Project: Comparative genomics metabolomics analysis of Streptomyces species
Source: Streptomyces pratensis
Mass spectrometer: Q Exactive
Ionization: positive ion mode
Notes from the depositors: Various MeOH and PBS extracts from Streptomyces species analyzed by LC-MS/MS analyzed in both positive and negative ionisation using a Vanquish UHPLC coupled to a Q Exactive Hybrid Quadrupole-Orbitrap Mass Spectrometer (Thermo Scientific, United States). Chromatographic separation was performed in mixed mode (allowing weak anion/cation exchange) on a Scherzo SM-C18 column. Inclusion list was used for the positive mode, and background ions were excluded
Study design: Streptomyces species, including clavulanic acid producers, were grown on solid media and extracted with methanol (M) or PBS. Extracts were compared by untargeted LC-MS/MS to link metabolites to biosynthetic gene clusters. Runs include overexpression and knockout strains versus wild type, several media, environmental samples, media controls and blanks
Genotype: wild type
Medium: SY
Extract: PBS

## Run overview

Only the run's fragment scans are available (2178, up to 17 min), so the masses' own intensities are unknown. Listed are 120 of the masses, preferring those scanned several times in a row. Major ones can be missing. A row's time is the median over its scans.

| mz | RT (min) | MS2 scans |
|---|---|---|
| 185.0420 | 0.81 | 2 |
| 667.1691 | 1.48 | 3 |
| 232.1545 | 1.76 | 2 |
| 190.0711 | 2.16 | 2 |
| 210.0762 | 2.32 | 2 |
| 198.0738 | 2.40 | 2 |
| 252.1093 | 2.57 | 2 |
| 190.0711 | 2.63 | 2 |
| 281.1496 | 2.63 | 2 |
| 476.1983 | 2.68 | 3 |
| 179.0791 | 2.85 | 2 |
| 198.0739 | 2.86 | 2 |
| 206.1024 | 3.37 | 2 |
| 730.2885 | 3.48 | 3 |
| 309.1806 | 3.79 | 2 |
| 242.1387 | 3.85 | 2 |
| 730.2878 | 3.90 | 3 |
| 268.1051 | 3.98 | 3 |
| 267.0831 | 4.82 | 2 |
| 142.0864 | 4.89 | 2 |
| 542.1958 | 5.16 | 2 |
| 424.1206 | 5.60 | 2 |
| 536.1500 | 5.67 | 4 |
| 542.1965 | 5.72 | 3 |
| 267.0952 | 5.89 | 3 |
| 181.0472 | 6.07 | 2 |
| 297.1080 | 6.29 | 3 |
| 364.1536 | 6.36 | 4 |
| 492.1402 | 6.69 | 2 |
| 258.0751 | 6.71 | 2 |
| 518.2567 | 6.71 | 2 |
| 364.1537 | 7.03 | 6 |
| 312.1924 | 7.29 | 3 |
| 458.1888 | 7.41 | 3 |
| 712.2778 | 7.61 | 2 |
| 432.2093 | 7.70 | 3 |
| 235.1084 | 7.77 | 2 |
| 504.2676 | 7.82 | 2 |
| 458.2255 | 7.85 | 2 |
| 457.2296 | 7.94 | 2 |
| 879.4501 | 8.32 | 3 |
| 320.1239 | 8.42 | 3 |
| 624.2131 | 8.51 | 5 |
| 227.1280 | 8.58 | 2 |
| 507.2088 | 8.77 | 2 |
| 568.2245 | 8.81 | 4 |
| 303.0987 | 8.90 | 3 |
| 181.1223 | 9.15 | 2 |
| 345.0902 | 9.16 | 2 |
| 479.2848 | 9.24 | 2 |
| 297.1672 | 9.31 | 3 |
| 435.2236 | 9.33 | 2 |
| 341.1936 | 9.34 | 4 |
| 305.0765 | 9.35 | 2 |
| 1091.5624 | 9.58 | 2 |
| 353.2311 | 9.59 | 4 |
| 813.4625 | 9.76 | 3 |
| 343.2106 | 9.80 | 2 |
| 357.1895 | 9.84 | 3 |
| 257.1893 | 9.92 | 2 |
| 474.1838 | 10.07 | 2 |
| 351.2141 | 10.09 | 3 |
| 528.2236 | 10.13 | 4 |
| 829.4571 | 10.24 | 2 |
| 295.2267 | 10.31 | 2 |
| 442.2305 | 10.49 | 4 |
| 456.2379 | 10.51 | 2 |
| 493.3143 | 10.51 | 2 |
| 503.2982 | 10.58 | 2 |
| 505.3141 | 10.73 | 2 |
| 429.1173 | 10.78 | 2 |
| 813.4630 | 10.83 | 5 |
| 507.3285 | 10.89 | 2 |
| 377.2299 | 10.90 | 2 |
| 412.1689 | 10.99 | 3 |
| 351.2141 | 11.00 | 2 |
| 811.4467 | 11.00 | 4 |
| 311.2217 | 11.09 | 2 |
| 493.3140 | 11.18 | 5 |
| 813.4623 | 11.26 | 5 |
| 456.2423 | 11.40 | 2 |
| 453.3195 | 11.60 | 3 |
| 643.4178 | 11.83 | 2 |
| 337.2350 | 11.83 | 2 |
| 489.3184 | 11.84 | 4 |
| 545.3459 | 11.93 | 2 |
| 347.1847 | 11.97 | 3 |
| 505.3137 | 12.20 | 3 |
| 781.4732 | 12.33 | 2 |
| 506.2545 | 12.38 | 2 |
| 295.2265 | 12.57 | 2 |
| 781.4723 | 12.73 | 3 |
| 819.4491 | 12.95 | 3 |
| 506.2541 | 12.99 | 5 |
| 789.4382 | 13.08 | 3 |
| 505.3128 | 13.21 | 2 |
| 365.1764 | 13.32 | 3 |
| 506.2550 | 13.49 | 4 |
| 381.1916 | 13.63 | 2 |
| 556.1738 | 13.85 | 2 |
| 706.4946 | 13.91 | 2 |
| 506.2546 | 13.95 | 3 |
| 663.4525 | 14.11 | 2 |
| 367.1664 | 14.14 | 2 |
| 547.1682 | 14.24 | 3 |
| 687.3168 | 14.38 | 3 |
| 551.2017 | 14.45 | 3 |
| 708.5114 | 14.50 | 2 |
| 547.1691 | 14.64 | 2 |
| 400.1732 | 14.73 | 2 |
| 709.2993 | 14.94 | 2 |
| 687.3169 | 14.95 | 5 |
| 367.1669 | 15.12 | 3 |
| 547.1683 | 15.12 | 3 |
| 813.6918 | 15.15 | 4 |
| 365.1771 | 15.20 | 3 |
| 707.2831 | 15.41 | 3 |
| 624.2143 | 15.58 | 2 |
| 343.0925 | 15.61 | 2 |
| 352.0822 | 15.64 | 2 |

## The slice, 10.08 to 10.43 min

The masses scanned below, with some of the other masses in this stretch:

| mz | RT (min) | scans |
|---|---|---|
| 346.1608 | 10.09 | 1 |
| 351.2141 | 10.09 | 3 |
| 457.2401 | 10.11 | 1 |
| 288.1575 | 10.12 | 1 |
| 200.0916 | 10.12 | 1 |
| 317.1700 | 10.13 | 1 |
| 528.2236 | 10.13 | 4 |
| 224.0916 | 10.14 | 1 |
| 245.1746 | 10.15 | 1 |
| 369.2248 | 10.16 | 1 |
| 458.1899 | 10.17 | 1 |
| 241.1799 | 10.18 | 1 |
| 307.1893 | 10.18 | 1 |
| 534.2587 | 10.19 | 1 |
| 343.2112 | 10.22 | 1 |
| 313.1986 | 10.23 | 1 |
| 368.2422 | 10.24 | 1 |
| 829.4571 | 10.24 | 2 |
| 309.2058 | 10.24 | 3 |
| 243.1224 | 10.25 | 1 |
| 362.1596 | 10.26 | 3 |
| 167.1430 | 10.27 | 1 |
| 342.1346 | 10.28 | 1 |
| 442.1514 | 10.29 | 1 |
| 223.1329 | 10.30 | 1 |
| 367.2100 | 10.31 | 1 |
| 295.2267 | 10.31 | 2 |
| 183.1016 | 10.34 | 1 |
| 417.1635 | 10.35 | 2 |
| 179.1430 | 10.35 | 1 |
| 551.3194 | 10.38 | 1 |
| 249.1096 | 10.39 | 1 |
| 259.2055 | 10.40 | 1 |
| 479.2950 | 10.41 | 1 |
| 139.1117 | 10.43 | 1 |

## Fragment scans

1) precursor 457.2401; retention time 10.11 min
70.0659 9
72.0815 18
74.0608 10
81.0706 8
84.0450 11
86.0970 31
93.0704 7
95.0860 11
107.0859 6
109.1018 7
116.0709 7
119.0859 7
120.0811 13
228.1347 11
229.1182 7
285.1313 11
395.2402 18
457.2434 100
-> Tentative composition C19H33N6O7+. The call may need more than this one scan. (p = 0.53).
Fragment ions:
- m/z 70.0659 C4H8N+
- m/z 72.0815 C4H10N+
- m/z 74.0608 C3H8NO+
- m/z 81.0706 C6H9+
- m/z 84.0450 C4H6NO+
- m/z 86.0970 C5H12N+
- m/z 93.0704 C7H9+
- m/z 95.0860 C7H11+
- m/z 107.0859 C8H11+
- m/z 109.1018 C8H13+
- m/z 116.0709 C5H10NO2+
- m/z 119.0859 C9H11+
- m/z 120.0811 C8H10N+
- m/z 228.1347 C10H18N3O3+
- m/z 229.1182 C10H17N2O4+
- m/z 285.1313 C10H17N6O4+
- m/z 395.2402 C18H31N6O4+
- m/z 457.2434 precursor

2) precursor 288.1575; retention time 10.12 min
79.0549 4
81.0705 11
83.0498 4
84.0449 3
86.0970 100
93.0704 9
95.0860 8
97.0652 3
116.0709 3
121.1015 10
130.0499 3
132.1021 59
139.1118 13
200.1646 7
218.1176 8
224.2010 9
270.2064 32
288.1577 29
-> Small ions: 139.1118 C9H15O+, 132.1021 C6H14NO2+, 121.1015 C9H13+, 95.0860 C7H11+, 93.0704 C7H9+, 86.0970 C5H12N+, 81.0705 C6H9+. No formula scored well. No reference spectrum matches.

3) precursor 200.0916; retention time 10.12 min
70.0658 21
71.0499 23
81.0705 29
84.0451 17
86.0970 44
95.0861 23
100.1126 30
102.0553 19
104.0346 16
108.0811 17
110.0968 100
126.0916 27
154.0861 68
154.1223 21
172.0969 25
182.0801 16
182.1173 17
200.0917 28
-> Composition C9H14NO4+; not identified further. (p = 1.00).
Fragment ions:
- m/z 70.0658 C4H8N+
- m/z 71.0499 C4H7O+
- m/z 81.0705 C6H9+
- m/z 84.0451 C4H6NO+
- m/z 86.0970 C5H12N+
- m/z 95.0861 C7H11+
- m/z 100.1126 C6H14N+
- m/z 102.0553 C4H8NO2+
- m/z 104.0346 C3H6NO3+
- m/z 108.0811 C7H10N+
- m/z 110.0968 C7H12N+
- m/z 126.0916 C7H12NO+
- m/z 154.0861 C8H12NO2+
- m/z 172.0969 C8H14NO3+
- m/z 200.0917 precursor

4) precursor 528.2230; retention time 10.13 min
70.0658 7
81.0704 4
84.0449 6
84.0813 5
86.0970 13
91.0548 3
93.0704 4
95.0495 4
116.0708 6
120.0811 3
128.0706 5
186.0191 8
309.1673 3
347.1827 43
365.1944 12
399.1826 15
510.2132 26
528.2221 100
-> Neutral losses: H2O to 510.2132. Small ions: 128.0706 C6H10NO2+, 120.0811 C8H10N+, 116.0708 C5H10NO2+, 95.0495 C6H7O+, 93.0704 C7H9+, 91.0548 C7H7+, 86.0970 C5H12N+, 84.0813 C5H10N+, 84.0449 C4H6NO+, 81.0704 C6H9+, 70.0658 C4H8N+. Tentative formulas, best first: C23H39NNaO9S+ 0.34. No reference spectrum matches.

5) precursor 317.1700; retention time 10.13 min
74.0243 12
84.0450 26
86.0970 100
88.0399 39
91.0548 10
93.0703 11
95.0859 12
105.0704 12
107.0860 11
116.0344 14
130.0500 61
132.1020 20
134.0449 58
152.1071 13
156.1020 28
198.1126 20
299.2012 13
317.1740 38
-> Tentative composition C14H25N2O6+. (p = 0.85).
Fragment ions:
- m/z 74.0243 C2H4NO2+
- m/z 84.0450 C4H6NO+
- m/z 86.0970 C5H12N+
- m/z 88.0399 C3H6NO2+
- m/z 91.0548 C7H7+
- m/z 93.0703 C7H9+
- m/z 95.0859 C7H11+
- m/z 105.0704 C8H9+
- m/z 107.0860 C8H11+
- m/z 116.0344 C4H6NO3+
- m/z 130.0500 C5H8NO3+
- m/z 132.1020 C6H14NO2+
- m/z 134.0449 C4H8NO4+
- m/z 152.1071 C9H14NO+
- m/z 156.1020 C8H14NO2+
- m/z 198.1126 C10H16NO3+
- m/z 317.1740 precursor

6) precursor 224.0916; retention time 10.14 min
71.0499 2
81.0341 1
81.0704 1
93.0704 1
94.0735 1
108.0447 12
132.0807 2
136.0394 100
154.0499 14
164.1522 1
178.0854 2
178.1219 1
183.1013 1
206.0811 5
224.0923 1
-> Ion C11H14NO4+, likely [M+H]+ of C11H13NO4; structure open. (p = 0.97).
Fragment ions:
- m/z 108.0447 C6H6NO+
- m/z 136.0394 C7H6NO2+
- m/z 154.0499 C7H8NO3+
- m/z 206.0811 C11H12NO3+
- m/z 224.0923 precursor

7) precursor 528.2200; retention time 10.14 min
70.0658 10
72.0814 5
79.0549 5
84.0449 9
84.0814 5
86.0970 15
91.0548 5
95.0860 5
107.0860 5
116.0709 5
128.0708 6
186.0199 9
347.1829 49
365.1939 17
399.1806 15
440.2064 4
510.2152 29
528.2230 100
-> Small ions: 128.0708 C6H10NO2+, 116.0709 C5H10NO2+, 107.0860 C8H11+, 95.0860 C7H11+, 91.0548 C7H7+, 86.0970 C5H12N+, 84.0814 C5H10N+, 84.0449 C4H6NO+, 79.0549 C6H7+, 72.0814 C4H10N+, 70.0658 C4H8N+. No formula scored well. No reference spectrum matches.

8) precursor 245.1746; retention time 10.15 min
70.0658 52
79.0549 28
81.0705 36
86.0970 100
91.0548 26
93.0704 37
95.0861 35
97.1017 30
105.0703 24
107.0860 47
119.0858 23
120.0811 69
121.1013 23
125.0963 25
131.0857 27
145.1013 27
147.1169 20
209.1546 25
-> Neutral losses: 2 H2O to 209.1546. Small ions: 125.0963 C8H13O+, 120.0811 C8H10N+, 97.1017 C7H13+, 95.0861 C7H11+, 86.0970 C5H12N+, 81.0705 C6H9+, 70.0658 C4H8N+. No formula scored well. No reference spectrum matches.

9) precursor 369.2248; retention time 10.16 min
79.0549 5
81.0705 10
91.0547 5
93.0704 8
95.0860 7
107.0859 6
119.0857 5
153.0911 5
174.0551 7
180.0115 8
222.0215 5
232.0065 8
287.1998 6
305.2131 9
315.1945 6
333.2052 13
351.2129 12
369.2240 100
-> Neutral losses: 2 H2O to 333.2052, 3 H2O to 315.1945. Small ions: 119.0857 C9H11+, 107.0859 C8H11+, 95.0860 C7H11+, 93.0704 C7H9+, 91.0547 C7H7+, 81.0705 C6H9+, 79.0549 C6H7+. No formula scored well. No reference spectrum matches.

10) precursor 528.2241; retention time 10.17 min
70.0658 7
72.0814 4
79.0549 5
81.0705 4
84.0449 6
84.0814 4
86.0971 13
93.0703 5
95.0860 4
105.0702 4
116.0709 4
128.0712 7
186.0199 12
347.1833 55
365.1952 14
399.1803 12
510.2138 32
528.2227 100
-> Neutral losses: H2O to 510.2138. Small ions: 128.0712 C6H10NO2+, 116.0709 C5H10NO2+, 105.0702 C8H9+, 95.0860 C7H11+, 93.0703 C7H9+, 86.0971 C5H12N+, 84.0814 C5H10N+, 84.0449 C4H6NO+, 81.0705 C6H9+, 79.0549 C6H7+, 72.0814 C4H10N+, 70.0658 C4H8N+. No formula scored well. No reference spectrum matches.

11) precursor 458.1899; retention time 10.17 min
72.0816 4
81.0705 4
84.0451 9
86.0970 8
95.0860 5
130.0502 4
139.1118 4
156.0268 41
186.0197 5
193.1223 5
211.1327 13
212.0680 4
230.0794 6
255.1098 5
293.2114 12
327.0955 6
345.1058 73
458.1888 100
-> Small ions: 139.1118 C9H15O+, 130.0502 C5H8NO3+, 95.0860 C7H11+, 86.0970 C5H12N+, 84.0451 C4H6NO+, 81.0705 C6H9+. Tentative formulas, best first: C21H29N3NaO7+ 0.15. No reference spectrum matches.

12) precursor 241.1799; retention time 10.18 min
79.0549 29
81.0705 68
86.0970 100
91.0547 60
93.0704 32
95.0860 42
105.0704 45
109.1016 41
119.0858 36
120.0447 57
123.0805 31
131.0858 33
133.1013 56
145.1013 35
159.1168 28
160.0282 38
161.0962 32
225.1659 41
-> Small ions: 123.0805 C8H11O+, 109.1016 C8H13+, 95.0860 C7H11+, 93.0704 C7H9+, 81.0705 C6H9+, 79.0549 C6H7+. No formula scored well. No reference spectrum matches.

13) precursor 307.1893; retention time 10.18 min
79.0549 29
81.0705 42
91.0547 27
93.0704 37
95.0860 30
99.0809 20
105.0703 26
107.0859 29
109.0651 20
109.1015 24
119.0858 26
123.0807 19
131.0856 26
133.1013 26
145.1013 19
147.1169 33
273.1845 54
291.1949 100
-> Composition C18H27O4+; not identified further. (p = 0.96).
Fragment ions:
- m/z 79.0549 C6H7+
- m/z 81.0705 C6H9+
- m/z 91.0547 C7H7+
- m/z 93.0704 C7H9+
- m/z 95.0860 C7H11+
- m/z 99.0809 C6H11O+
- m/z 105.0703 C8H9+
- m/z 107.0859 C8H11+
- m/z 109.0651 C7H9O+
- m/z 109.1015 C8H13+
- m/z 119.0858 C9H11+
- m/z 123.0807 C8H11O+
- m/z 131.0856 C10H11+
- m/z 133.1013 C10H13+
- m/z 145.1013 C11H13+
- m/z 147.1169 C11H15+

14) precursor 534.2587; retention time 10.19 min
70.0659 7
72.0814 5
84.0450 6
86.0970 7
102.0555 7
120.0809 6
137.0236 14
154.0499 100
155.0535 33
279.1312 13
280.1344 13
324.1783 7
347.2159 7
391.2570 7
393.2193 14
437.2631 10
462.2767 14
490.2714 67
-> Small ions: 154.0499 C7H8NO3+, 120.0809 C8H10N+, 102.0555 C4H8NO2+, 86.0970 C5H12N+, 84.0450 C4H6NO+, 72.0814 C4H10N+. No formula scored well. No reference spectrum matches.

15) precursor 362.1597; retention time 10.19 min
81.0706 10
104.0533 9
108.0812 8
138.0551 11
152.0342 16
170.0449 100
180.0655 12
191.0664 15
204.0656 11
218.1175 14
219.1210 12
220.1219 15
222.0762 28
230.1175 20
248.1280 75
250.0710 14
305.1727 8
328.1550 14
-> Composition C19H24NO6+; not identified further. (p = 0.93).
Fragment ions:
- m/z 81.0706 C6H9+
- m/z 108.0812 C7H10N+
- m/z 138.0551 C7H8NO2+
- m/z 152.0342 C7H6NO3+
- m/z 170.0449 C7H8NO4+
- m/z 180.0655 C9H10NO3+
- m/z 204.0656 C11H10NO3+
- m/z 218.1175 C13H16NO2+
- m/z 222.0762 C11H12NO4+
- m/z 230.1175 C14H16NO2+
- m/z 248.1280 C14H18NO3+
- m/z 250.0710 C12H12NO5+

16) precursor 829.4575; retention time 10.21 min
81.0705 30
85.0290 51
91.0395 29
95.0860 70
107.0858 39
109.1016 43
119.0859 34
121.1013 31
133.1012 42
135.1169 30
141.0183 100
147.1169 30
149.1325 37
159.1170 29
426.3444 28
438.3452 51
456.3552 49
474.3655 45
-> Composition C42H69O16+; not identified further. (p = 1.00).
Fragment ions:
- m/z 81.0705 C6H9+
- m/z 85.0290 C4H5O2+
- m/z 91.0395 C3H7O3+
- m/z 95.0860 C7H11+
- m/z 107.0858 C8H11+
- m/z 109.1016 C8H13+
- m/z 119.0859 C9H11+
- m/z 121.1013 C9H13+
- m/z 133.1012 C10H13+
- m/z 135.1169 C10H15+
- m/z 141.0183 C6H5O4+
- m/z 147.1169 C11H15+
- m/z 149.1325 C11H17+
- m/z 159.1170 C12H15+

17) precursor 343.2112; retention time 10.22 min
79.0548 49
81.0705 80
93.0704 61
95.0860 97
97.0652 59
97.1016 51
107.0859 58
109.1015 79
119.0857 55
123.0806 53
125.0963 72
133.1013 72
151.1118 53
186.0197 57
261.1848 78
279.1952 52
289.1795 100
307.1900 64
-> Neutral losses: 2 H2O to 307.1900, 3 H2O to 289.1795, CH2O2 + H2O to 279.1952. Small ions: 151.1118 C10H15O+, 133.1013 C10H13+, 125.0963 C8H13O+, 123.0806 C8H11O+, 119.0857 C9H11+, 109.1015 C8H13+, 107.0859 C8H11+, 97.1016 C7H13+, 97.0652 C6H9O+, 95.0860 C7H11+, 93.0704 C7H9+, 81.0705 C6H9+, 79.0548 C6H7+. No formula scored well. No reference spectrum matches.

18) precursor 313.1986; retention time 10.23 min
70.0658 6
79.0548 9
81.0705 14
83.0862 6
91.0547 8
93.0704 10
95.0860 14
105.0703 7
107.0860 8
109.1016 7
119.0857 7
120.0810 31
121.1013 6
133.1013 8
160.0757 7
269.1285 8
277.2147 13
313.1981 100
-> Small ions: 133.1013 C10H13+, 121.1013 C9H13+, 120.0810 C8H10N+, 119.0857 C9H11+, 109.1016 C8H13+, 107.0860 C8H11+, 105.0703 C8H9+, 95.0860 C7H11+, 93.0704 C7H9+, 91.0547 C7H7+, 83.0862 C6H11+, 81.0705 C6H9+, 79.0548 C6H7+, 70.0658 C4H8N+. No formula scored well. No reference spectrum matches.

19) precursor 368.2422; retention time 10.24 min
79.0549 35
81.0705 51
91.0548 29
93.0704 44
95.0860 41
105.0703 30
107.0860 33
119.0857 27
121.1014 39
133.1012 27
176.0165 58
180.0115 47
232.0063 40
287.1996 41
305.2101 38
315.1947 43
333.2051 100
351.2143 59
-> Tentative composition C20H34NO5+. (p = 0.83).
Fragment ions:
- m/z 79.0549 C6H7+
- m/z 81.0705 C6H9+
- m/z 91.0548 C7H7+
- m/z 93.0704 C7H9+
- m/z 95.0860 C7H11+
- m/z 105.0703 C8H9+
- m/z 107.0860 C8H11+
- m/z 119.0857 C9H11+
- m/z 121.1014 C9H13+
- m/z 133.1012 C10H13+

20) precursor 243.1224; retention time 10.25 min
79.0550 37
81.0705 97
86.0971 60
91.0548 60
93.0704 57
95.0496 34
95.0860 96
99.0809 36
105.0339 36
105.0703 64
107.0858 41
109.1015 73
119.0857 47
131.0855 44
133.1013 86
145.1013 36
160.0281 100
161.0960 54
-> Neutral losses: C6H10O5 to 81.0705. Small ions: 133.1013 C10H13+, 119.0857 C9H11+, 109.1015 C8H13+, 107.0858 C8H11+, 105.0703 C8H9+, 99.0809 C6H11O+, 95.0860 C7H11+, 95.0496 C6H7O+, 93.0704 C7H9+, 91.0548 C7H7+, 86.0971 C5H12N+, 81.0705 C6H9+. No formula scored well. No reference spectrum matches.

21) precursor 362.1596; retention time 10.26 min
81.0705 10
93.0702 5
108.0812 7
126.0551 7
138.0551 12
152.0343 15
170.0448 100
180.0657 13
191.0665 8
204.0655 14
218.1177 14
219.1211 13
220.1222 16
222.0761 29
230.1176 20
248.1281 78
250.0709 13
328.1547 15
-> Composition C19H24NO6+; not identified further. (p = 0.93).
Fragment ions:
- m/z 81.0705 C6H9+
- m/z 93.0702 C7H9+
- m/z 108.0812 C7H10N+
- m/z 126.0551 C6H8NO2+
- m/z 138.0551 C7H8NO2+
- m/z 152.0343 C7H6NO3+
- m/z 170.0448 C7H8NO4+
- m/z 180.0657 C9H10NO3+
- m/z 204.0655 C11H10NO3+
- m/z 218.1177 C13H16NO2+
- m/z 222.0761 C11H12NO4+
- m/z 230.1176 C14H16NO2+
- m/z 248.1281 C14H18NO3+
- m/z 250.0709 C12H12NO5+

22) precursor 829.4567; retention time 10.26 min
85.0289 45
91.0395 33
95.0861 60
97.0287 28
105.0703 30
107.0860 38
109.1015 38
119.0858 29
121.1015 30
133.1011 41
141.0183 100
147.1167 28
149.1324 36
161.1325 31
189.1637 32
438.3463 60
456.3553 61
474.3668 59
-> Ion C42H69O16+, likely [M+H]+ of C42H68O16; structure open. (p = 0.97).
Fragment ions:
- m/z 85.0289 C4H5O2+
- m/z 91.0395 C3H7O3+
- m/z 95.0861 C7H11+
- m/z 97.0287 C5H5O2+
- m/z 105.0703 C8H9+
- m/z 107.0860 C8H11+
- m/z 109.1015 C8H13+
- m/z 119.0858 C9H11+
- m/z 121.1015 C9H13+
- m/z 133.1011 C10H13+
- m/z 141.0183 C6H5O4+
- m/z 147.1167 C11H15+
- m/z 149.1324 C11H17+
- m/z 161.1325 C12H17+
- m/z 189.1637 C14H21+

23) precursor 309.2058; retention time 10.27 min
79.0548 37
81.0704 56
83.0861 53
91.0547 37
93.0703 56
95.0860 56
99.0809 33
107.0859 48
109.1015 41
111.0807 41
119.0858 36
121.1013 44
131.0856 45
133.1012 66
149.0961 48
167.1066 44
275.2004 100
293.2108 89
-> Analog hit: FA 18:2;O3 | [M+H-2H2O]+ | delta +15.9949 | +O. 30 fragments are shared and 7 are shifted. Ion formula C18H29O4+. Suggests an extra oxygen (hydroxylated or oxidized form). Treat the relationship as a lead only.
Fragment ions:
- m/z 79.0548 C6H7+
- m/z 81.0704 C6H9+
- m/z 83.0861 C6H11+
- m/z 91.0547 C7H7+
- m/z 93.0703 C7H9+
- m/z 95.0860 C7H11+
- m/z 99.0809 C6H11O+
- m/z 107.0859 C8H11+
- m/z 109.1015 C8H13+
- m/z 111.0807 C7H11O+
- m/z 119.0858 C9H11+
- m/z 121.1013 C9H13+
- m/z 131.0856 C10H11+
- m/z 133.1012 C10H13+
- m/z 149.0961 C10H13O+
- m/z 167.1066 C10H15O2+

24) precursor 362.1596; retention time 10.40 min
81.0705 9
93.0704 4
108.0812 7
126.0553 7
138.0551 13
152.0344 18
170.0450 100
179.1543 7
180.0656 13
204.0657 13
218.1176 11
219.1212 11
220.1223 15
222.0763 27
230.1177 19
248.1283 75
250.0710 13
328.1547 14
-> Composition C19H24NO6+; not identified further. (p = 0.93).
Fragment ions:
- m/z 81.0705 C6H9+
- m/z 93.0704 C7H9+
- m/z 108.0812 C7H10N+
- m/z 126.0553 C6H8NO2+
- m/z 138.0551 C7H8NO2+
- m/z 152.0344 C7H6NO3+
- m/z 170.0450 C7H8NO4+
- m/z 180.0656 C9H10NO3+
- m/z 204.0657 C11H10NO3+
- m/z 218.1176 C13H16NO2+
- m/z 222.0763 C11H12NO4+
- m/z 230.1177 C14H16NO2+
- m/z 248.1283 C14H18NO3+
- m/z 250.0710 C12H12NO5+

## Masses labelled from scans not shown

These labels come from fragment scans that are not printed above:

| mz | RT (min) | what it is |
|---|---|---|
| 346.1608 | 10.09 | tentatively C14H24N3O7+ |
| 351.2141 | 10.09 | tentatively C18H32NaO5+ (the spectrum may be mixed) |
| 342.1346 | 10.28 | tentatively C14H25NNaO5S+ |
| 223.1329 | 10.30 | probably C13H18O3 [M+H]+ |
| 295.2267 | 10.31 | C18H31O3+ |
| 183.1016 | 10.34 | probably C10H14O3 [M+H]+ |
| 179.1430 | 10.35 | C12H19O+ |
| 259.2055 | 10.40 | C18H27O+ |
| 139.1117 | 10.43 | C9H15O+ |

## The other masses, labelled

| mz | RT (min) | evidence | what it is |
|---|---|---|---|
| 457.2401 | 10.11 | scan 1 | tentatively C19H33N6O7+ |
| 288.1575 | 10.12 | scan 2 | not assigned |
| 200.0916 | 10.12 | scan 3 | C9H14NO4+ |
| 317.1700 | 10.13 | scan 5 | tentatively C14H25N2O6+ |
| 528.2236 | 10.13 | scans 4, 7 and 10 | not assigned |
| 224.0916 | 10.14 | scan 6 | probably C11H13NO4 [M+H]+ |
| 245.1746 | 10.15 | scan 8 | not assigned |
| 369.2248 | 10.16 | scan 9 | not assigned |
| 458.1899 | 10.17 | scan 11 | not assigned |
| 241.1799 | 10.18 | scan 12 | not assigned |
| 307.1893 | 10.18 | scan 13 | C18H27O4+ |
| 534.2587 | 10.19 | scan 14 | not assigned |
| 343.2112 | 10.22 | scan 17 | not assigned |
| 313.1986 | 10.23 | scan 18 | not assigned |
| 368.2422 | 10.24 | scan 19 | tentatively C20H34NO5+ |
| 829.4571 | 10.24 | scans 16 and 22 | probably C42H68O16 [M+H]+ |
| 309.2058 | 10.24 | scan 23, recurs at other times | C18H29O4+ (perhaps background, or a peak's tail) |
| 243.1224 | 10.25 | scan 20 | not assigned |
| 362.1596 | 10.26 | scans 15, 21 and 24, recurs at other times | C19H24NO6+ (perhaps background, or a peak's tail) |
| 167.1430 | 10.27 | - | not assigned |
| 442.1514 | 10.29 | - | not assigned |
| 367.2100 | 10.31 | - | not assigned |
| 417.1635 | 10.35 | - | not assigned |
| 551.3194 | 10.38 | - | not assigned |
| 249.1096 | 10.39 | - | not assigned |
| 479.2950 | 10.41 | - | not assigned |